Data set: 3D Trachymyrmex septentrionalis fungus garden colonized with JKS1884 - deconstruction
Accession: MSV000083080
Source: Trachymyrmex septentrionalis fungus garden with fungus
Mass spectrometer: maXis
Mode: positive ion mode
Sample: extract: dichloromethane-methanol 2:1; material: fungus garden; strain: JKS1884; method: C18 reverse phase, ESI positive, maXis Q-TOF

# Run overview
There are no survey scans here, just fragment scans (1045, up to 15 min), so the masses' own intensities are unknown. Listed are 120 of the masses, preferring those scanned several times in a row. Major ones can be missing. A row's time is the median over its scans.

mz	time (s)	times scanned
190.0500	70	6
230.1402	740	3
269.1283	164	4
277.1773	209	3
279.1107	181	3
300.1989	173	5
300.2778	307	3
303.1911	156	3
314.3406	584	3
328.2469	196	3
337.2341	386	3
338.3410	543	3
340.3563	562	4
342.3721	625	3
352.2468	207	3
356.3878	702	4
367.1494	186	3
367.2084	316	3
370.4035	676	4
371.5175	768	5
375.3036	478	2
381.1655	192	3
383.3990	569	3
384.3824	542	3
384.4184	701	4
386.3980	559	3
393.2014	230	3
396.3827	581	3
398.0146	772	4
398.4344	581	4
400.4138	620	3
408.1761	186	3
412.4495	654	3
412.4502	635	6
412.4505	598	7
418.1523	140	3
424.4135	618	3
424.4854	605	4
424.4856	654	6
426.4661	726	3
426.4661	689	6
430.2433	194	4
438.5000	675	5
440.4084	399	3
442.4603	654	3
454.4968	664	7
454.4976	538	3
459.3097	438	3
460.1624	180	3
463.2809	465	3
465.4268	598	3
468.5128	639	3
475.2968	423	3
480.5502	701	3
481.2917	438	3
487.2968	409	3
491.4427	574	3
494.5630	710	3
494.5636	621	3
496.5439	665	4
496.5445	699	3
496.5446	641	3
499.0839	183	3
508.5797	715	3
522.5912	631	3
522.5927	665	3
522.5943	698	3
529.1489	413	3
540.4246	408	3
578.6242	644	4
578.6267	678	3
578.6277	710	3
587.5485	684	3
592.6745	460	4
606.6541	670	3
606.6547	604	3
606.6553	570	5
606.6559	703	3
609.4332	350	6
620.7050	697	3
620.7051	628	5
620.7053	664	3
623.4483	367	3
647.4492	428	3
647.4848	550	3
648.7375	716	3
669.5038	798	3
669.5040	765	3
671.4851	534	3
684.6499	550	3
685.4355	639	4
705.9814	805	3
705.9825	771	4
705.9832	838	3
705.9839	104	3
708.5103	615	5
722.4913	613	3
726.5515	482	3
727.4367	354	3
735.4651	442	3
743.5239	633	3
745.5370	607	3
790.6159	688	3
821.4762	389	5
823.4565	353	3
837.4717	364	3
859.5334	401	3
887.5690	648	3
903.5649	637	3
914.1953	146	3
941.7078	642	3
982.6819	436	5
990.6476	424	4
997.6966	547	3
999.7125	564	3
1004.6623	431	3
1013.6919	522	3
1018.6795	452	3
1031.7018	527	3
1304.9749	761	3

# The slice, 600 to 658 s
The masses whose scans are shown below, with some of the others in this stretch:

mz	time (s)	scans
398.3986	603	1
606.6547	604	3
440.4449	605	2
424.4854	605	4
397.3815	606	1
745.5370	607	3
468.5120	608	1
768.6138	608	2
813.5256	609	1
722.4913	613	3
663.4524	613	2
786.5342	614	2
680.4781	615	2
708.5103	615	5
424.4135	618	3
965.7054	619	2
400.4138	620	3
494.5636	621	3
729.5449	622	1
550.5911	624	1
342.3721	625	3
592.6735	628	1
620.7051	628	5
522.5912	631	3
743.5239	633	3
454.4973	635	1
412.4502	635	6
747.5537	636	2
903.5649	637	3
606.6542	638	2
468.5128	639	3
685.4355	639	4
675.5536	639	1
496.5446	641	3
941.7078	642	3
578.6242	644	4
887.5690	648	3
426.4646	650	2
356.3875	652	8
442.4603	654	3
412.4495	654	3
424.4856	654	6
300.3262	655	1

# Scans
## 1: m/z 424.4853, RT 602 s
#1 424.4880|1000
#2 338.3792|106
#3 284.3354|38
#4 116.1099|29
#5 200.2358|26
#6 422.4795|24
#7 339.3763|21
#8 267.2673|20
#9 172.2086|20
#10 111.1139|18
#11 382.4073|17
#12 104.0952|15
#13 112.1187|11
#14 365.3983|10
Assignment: Tentative composition C29H62N+. A better scan would help confirm this.

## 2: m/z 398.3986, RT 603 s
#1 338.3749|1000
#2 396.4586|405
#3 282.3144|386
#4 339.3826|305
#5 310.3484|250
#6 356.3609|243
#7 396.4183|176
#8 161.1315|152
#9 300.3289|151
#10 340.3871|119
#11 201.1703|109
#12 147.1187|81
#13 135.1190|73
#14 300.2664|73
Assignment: Tentative composition C25H52NO2+. A better scan would help confirm this.

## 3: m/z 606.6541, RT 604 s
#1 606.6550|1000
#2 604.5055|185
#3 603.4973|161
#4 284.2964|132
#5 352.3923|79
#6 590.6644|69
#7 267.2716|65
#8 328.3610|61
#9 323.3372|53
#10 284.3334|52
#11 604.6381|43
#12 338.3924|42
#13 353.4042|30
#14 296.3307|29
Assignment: Reads as siloxane background ion. A better scan would help confirm this. Estimated probability 0.93.

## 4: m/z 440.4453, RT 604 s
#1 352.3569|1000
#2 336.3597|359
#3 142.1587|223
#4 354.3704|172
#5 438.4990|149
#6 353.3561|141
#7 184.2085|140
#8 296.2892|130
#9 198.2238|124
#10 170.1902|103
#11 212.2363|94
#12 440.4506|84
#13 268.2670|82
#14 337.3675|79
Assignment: Tentative composition C28H58NO2+. Estimated probability 0.84.
Peak formulas, by exact mass: 142.1587: C9H20N+ | 170.1902: C11H24N+ | 352.3569: C23H46NO+ | 440.4506: C28H58NO2+ (precursor)

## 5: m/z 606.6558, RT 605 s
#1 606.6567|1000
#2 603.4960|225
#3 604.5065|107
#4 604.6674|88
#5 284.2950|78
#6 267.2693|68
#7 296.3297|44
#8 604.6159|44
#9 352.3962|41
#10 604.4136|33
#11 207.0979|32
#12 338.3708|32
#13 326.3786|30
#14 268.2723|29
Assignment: Reads as siloxane background ion. A better scan would help confirm this. Estimated probability 0.93.

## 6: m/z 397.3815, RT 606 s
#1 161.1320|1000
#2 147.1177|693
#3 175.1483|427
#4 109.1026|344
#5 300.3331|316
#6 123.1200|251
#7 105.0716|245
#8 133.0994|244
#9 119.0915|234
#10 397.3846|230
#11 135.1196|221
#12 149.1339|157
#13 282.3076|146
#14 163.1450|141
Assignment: Composition C29H49+; not identified further.

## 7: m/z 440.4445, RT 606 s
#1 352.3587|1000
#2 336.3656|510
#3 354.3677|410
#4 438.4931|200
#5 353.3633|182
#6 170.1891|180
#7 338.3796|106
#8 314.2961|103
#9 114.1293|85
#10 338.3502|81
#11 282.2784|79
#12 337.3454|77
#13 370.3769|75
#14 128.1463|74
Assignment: Tentative composition C28H58NO2+.

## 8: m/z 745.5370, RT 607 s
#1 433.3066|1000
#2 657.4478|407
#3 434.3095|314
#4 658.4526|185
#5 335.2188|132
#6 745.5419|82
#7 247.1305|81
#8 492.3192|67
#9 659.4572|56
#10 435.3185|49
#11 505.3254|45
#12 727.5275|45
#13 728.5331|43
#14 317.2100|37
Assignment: Formula candidates: C43H73N2O8+ 0.22.

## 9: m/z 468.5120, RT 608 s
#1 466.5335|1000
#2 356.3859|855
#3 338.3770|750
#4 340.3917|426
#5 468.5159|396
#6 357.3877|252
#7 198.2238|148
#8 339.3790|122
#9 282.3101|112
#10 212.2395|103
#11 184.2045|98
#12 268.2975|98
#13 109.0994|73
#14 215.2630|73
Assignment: Tentative composition C31H66NO+.

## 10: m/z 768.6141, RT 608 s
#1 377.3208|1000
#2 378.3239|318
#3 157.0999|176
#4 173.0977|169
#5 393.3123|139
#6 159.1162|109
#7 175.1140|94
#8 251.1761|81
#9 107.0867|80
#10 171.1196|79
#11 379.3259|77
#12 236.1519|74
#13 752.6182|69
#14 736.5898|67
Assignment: Tentative composition C48H82NO6+. A better scan would help confirm this. Estimated probability 0.80.
Peak formulas, by exact mass: 107.0867: C8H11+ | 159.1162: C12H15+ | 377.3208: C28H41+ | 736.5898: C47H78NO5+

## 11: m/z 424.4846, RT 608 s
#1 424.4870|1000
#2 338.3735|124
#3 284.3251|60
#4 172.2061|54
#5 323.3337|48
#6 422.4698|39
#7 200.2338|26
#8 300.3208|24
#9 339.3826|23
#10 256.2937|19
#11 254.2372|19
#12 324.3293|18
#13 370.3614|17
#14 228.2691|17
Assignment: Tentative composition C29H62N+. A better scan would help confirm this.

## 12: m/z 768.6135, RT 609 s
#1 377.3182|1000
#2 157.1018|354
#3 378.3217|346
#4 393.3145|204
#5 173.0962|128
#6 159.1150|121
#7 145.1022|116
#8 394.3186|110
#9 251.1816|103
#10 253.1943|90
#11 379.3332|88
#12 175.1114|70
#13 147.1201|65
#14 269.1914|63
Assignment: Tentative composition C48H82NO6+. A better scan would help confirm this. Estimated probability 0.80.
Peak formulas, by exact mass: 145.1022: C11H13+ | 157.1018: C12H13+ | 173.0962: C12H13O+ | 175.1114: C12H15O+ | 253.1943: C19H25+ | 269.1914: C19H25O+ | 393.3145: C28H41O+ | 394.3186: C20H44NO6+

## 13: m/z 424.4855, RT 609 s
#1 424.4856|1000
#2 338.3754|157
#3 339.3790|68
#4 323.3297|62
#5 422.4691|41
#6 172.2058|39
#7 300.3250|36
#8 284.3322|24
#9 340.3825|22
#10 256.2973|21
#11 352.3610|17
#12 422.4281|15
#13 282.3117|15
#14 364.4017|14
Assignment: Tentative composition C29H62N+. A better scan would help confirm this.

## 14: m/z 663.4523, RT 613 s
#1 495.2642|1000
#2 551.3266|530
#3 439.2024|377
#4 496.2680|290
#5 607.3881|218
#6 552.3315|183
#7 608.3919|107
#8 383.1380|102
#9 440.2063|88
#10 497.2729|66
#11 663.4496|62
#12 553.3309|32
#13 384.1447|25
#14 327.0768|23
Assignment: Putatively Tris(2,4-di-tert-butylphenyl)phosphate (C42H63O4P, [M+H]+): CC(C)(C)c1ccc(OP(=O)(Oc2ccc(C(C)(C)C)cc2C(C)(C)C)Oc2ccc(C(C)(C)C)cc2C(C)(C)C)c(C(C)(C)C)c1.
Peak formulas, by exact mass: 327.0768: C18H16O4P+ | 439.2024: C26H32O4P+ | 495.2642: C30H40O4P+ | 551.3266: C34H48O4P+ | 663.4496: C42H64O4P+ (precursor)

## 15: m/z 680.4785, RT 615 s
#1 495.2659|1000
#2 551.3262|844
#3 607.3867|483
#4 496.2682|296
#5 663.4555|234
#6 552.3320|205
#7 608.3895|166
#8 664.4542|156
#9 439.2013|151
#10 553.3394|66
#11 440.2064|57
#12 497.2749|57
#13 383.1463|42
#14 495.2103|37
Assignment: Comes out with scan 14, and together they fit one molecule, C42H63O4P, as [M+H]+ there and [M+NH4]+ here. That would make the ion C42H67NO4P+.

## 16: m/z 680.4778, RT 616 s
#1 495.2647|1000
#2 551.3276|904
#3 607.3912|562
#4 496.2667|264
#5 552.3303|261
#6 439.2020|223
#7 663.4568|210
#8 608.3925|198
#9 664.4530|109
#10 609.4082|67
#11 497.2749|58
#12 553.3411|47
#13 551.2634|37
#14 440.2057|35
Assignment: Comes out with scan 14, and the two masses fit one molecule, C42H63O4P, as [M+H]+ there and [M+NH4]+ here. [M+NH4]+ of C42H63O4P, probably Tris(2,4-di-tert-butylphenyl)phosphate, CC(C)(C)c1ccc(OP(=O)(Oc2ccc(C(C)(C)C)cc2C(C)(C)C)Oc2ccc(C(C)(C)C)cc2C(C)(C)C)c(C(C)(C)C)c1. Estimated probability 0.80.
Peak formulas, by exact mass: 439.2020: C26H32O4P+ | 495.2647: C30H40O4P+ | 551.3276: C34H48O4P+ | 607.3912: C38H56O4P+ | 609.4082: C38H58O4P+ | 663.4568: C42H64O4P+ | 664.4530: C41H63NO4P+
Chance of each structure for C42H63O4P [M+NH4]+: 0.80 Tris(2,4-di-tert-butylphenyl)phosphate, CC(C)(C)c1ccc(OP(=O)(Oc2ccc(C(C)(C)C)cc2C(C)(C)C)Oc2ccc(C(C)(C)C)cc2C(C)(C)C)c(C(C)(C)C)c1 | 0.20 not listed

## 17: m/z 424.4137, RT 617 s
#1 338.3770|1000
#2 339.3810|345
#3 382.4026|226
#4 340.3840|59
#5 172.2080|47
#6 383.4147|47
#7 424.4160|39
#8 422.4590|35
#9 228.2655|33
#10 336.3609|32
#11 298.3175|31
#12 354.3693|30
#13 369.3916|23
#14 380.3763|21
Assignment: Tentative composition C27H54NO2+. A better scan would help confirm this. Estimated probability 0.70.
Peak formulas, by exact mass: 338.3770: C23H48N+ | 424.4160: C27H54NO2+ (precursor)

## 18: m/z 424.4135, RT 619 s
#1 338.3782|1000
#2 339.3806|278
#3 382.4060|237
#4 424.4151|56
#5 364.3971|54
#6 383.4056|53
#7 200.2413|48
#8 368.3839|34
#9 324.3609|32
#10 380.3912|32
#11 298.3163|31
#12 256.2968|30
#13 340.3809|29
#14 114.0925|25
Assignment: Tentative composition C27H54NO2+. A better scan would help confirm this. Estimated probability 0.70.
Peak formulas, by exact mass: 338.3782: C23H48N+ | 382.4060: C25H52NO+ | 424.4151: C27H54NO2+ (precursor)

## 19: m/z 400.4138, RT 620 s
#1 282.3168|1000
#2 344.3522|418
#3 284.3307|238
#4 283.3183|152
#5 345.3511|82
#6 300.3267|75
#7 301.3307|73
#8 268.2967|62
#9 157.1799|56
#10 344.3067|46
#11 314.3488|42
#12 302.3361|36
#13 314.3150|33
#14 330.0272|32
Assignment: Formula candidates: C25H54NO2+ 0.60. If right, neutral C25H53NO2, [M+H]+. If C25H54NO2+: peaks explained: 344.3522 C21H46NO2+, 300.3267 C19H42NO+, 284.3307 C19H42N+, 282.3168 C19H40N+. Mass differences fit C4H8 to 344.3522.

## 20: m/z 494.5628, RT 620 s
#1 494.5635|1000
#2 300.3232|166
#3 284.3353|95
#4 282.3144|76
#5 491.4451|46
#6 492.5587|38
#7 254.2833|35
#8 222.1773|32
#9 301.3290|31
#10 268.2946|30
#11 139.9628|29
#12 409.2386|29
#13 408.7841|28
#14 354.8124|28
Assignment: Tentative composition C34H72N+. A better scan would help confirm this.

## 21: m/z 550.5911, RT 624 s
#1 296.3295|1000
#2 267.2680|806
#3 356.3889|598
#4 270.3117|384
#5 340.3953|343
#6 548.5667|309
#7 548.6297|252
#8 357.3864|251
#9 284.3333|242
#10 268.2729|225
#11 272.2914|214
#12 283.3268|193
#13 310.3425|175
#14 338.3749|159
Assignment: Tentative composition C37H76NO+.

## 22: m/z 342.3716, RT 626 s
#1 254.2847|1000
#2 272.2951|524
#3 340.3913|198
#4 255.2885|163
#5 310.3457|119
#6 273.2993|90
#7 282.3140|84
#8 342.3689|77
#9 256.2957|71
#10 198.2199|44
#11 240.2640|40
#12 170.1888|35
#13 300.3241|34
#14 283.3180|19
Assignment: Formula candidates: C22H48NO+ 0.50. If right, neutral C22H47NO, [M+H]+. If C22H48NO+: fragments: 310.3457 C21H44N+, 272.2951 C17H38NO+, 254.2847 C17H36N+. Mass differences fit CH4O to 310.3457.

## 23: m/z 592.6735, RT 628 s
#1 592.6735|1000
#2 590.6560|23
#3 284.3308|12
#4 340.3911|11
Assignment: Tentative composition C41H86N+. A better scan would help confirm this.

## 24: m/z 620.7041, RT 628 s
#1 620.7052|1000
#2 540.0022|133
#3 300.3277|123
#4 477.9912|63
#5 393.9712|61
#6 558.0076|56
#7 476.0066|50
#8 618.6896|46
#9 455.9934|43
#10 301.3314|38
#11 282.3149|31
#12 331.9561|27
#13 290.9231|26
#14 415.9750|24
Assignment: Reads as inorganic or metal-containing ion. A better scan would help confirm this. Estimated probability 0.77.

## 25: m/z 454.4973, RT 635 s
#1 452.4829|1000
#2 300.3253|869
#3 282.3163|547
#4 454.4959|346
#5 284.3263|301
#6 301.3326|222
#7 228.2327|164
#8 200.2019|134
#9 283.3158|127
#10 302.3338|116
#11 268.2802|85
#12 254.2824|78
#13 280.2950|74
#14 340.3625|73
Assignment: Tentative composition C30H64NO+. A better scan would help confirm this.

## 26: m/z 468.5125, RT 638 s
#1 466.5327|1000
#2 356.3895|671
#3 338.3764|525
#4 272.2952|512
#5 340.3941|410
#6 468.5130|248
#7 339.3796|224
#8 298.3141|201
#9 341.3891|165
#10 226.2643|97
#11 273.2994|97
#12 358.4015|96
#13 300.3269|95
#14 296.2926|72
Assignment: Tentative composition C31H66NO+.

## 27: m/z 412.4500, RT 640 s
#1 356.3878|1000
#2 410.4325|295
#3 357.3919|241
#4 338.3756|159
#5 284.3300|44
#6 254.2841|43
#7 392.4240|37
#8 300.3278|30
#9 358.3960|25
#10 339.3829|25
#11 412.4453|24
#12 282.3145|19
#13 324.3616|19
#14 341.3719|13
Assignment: Composition C27H58NO+; not identified further. A better scan would help confirm this. Estimated probability 0.90.
Peak formulas, by exact mass: 254.2841: C17H36N+ | 356.3878: C23H50NO+

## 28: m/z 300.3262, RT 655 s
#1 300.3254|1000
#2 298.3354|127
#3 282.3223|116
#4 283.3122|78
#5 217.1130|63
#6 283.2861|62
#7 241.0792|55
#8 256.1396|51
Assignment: Tentative composition C19H42NO+. A better scan would help confirm this.

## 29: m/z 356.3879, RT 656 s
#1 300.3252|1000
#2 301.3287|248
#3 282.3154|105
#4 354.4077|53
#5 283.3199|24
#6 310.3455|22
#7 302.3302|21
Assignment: Formula candidates: C23H50NO+ 0.73. If right, neutral C23H49NO, [M+H]+. If C23H50NO+: assigned ions: 300.3252 C19H42NO+, 282.3154 C19H40N+. Mass differences fit C4H8 to 300.3252.

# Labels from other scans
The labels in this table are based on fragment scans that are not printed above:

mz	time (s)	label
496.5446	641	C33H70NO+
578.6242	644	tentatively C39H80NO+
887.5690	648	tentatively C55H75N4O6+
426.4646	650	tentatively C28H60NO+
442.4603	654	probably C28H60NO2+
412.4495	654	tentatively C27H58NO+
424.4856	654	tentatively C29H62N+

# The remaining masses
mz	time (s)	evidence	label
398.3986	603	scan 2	tentatively C25H52NO2+
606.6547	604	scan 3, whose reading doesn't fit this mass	unknown
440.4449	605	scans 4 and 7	tentatively C28H58NO2+
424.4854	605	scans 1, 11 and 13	tentatively C29H62N+
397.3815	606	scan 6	probably C29H49+
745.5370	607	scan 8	unknown
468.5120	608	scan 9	tentatively C31H66NO+
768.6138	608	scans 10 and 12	tentatively C48H82NO6+
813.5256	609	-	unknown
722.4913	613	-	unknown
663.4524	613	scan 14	putatively Tris(2,4-di-tert-butylphenyl)phosphate, C42H63O4P [M+H]+, usually a lab contaminant
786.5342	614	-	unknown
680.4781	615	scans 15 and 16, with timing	probably [M+NH4]+ of the molecule that gives 663.4524 (putatively Tris(2,4-di-tert-butylphenyl)phosphate), usually a lab contaminant
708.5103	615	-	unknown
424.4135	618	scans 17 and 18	tentatively C27H54NO2+
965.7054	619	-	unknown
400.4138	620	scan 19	unknown
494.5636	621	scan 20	tentatively C34H72N+
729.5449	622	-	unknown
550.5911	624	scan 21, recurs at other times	tentatively C37H76NO+ (perhaps background, or a peak's tail)
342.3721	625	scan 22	unknown
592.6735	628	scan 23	tentatively C41H86N+
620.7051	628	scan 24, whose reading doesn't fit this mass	unknown
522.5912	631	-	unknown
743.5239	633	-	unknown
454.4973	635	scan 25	tentatively C30H64NO+
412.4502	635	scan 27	probably C27H58NO+
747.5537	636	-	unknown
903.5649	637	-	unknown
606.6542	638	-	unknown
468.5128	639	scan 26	tentatively C31H66NO+
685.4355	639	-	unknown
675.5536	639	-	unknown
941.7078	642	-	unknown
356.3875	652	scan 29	unknown
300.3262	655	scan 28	tentatively C19H42NO+

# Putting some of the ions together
- At 613 s, 2 masses probably come from one molecule, putatively Tris(2,4-di-tert-butylphenyl)phosphate (C42H63O4P), usually a lab contaminant: 663.4524 [M+H]+ and 680.4781 [M+NH4]+.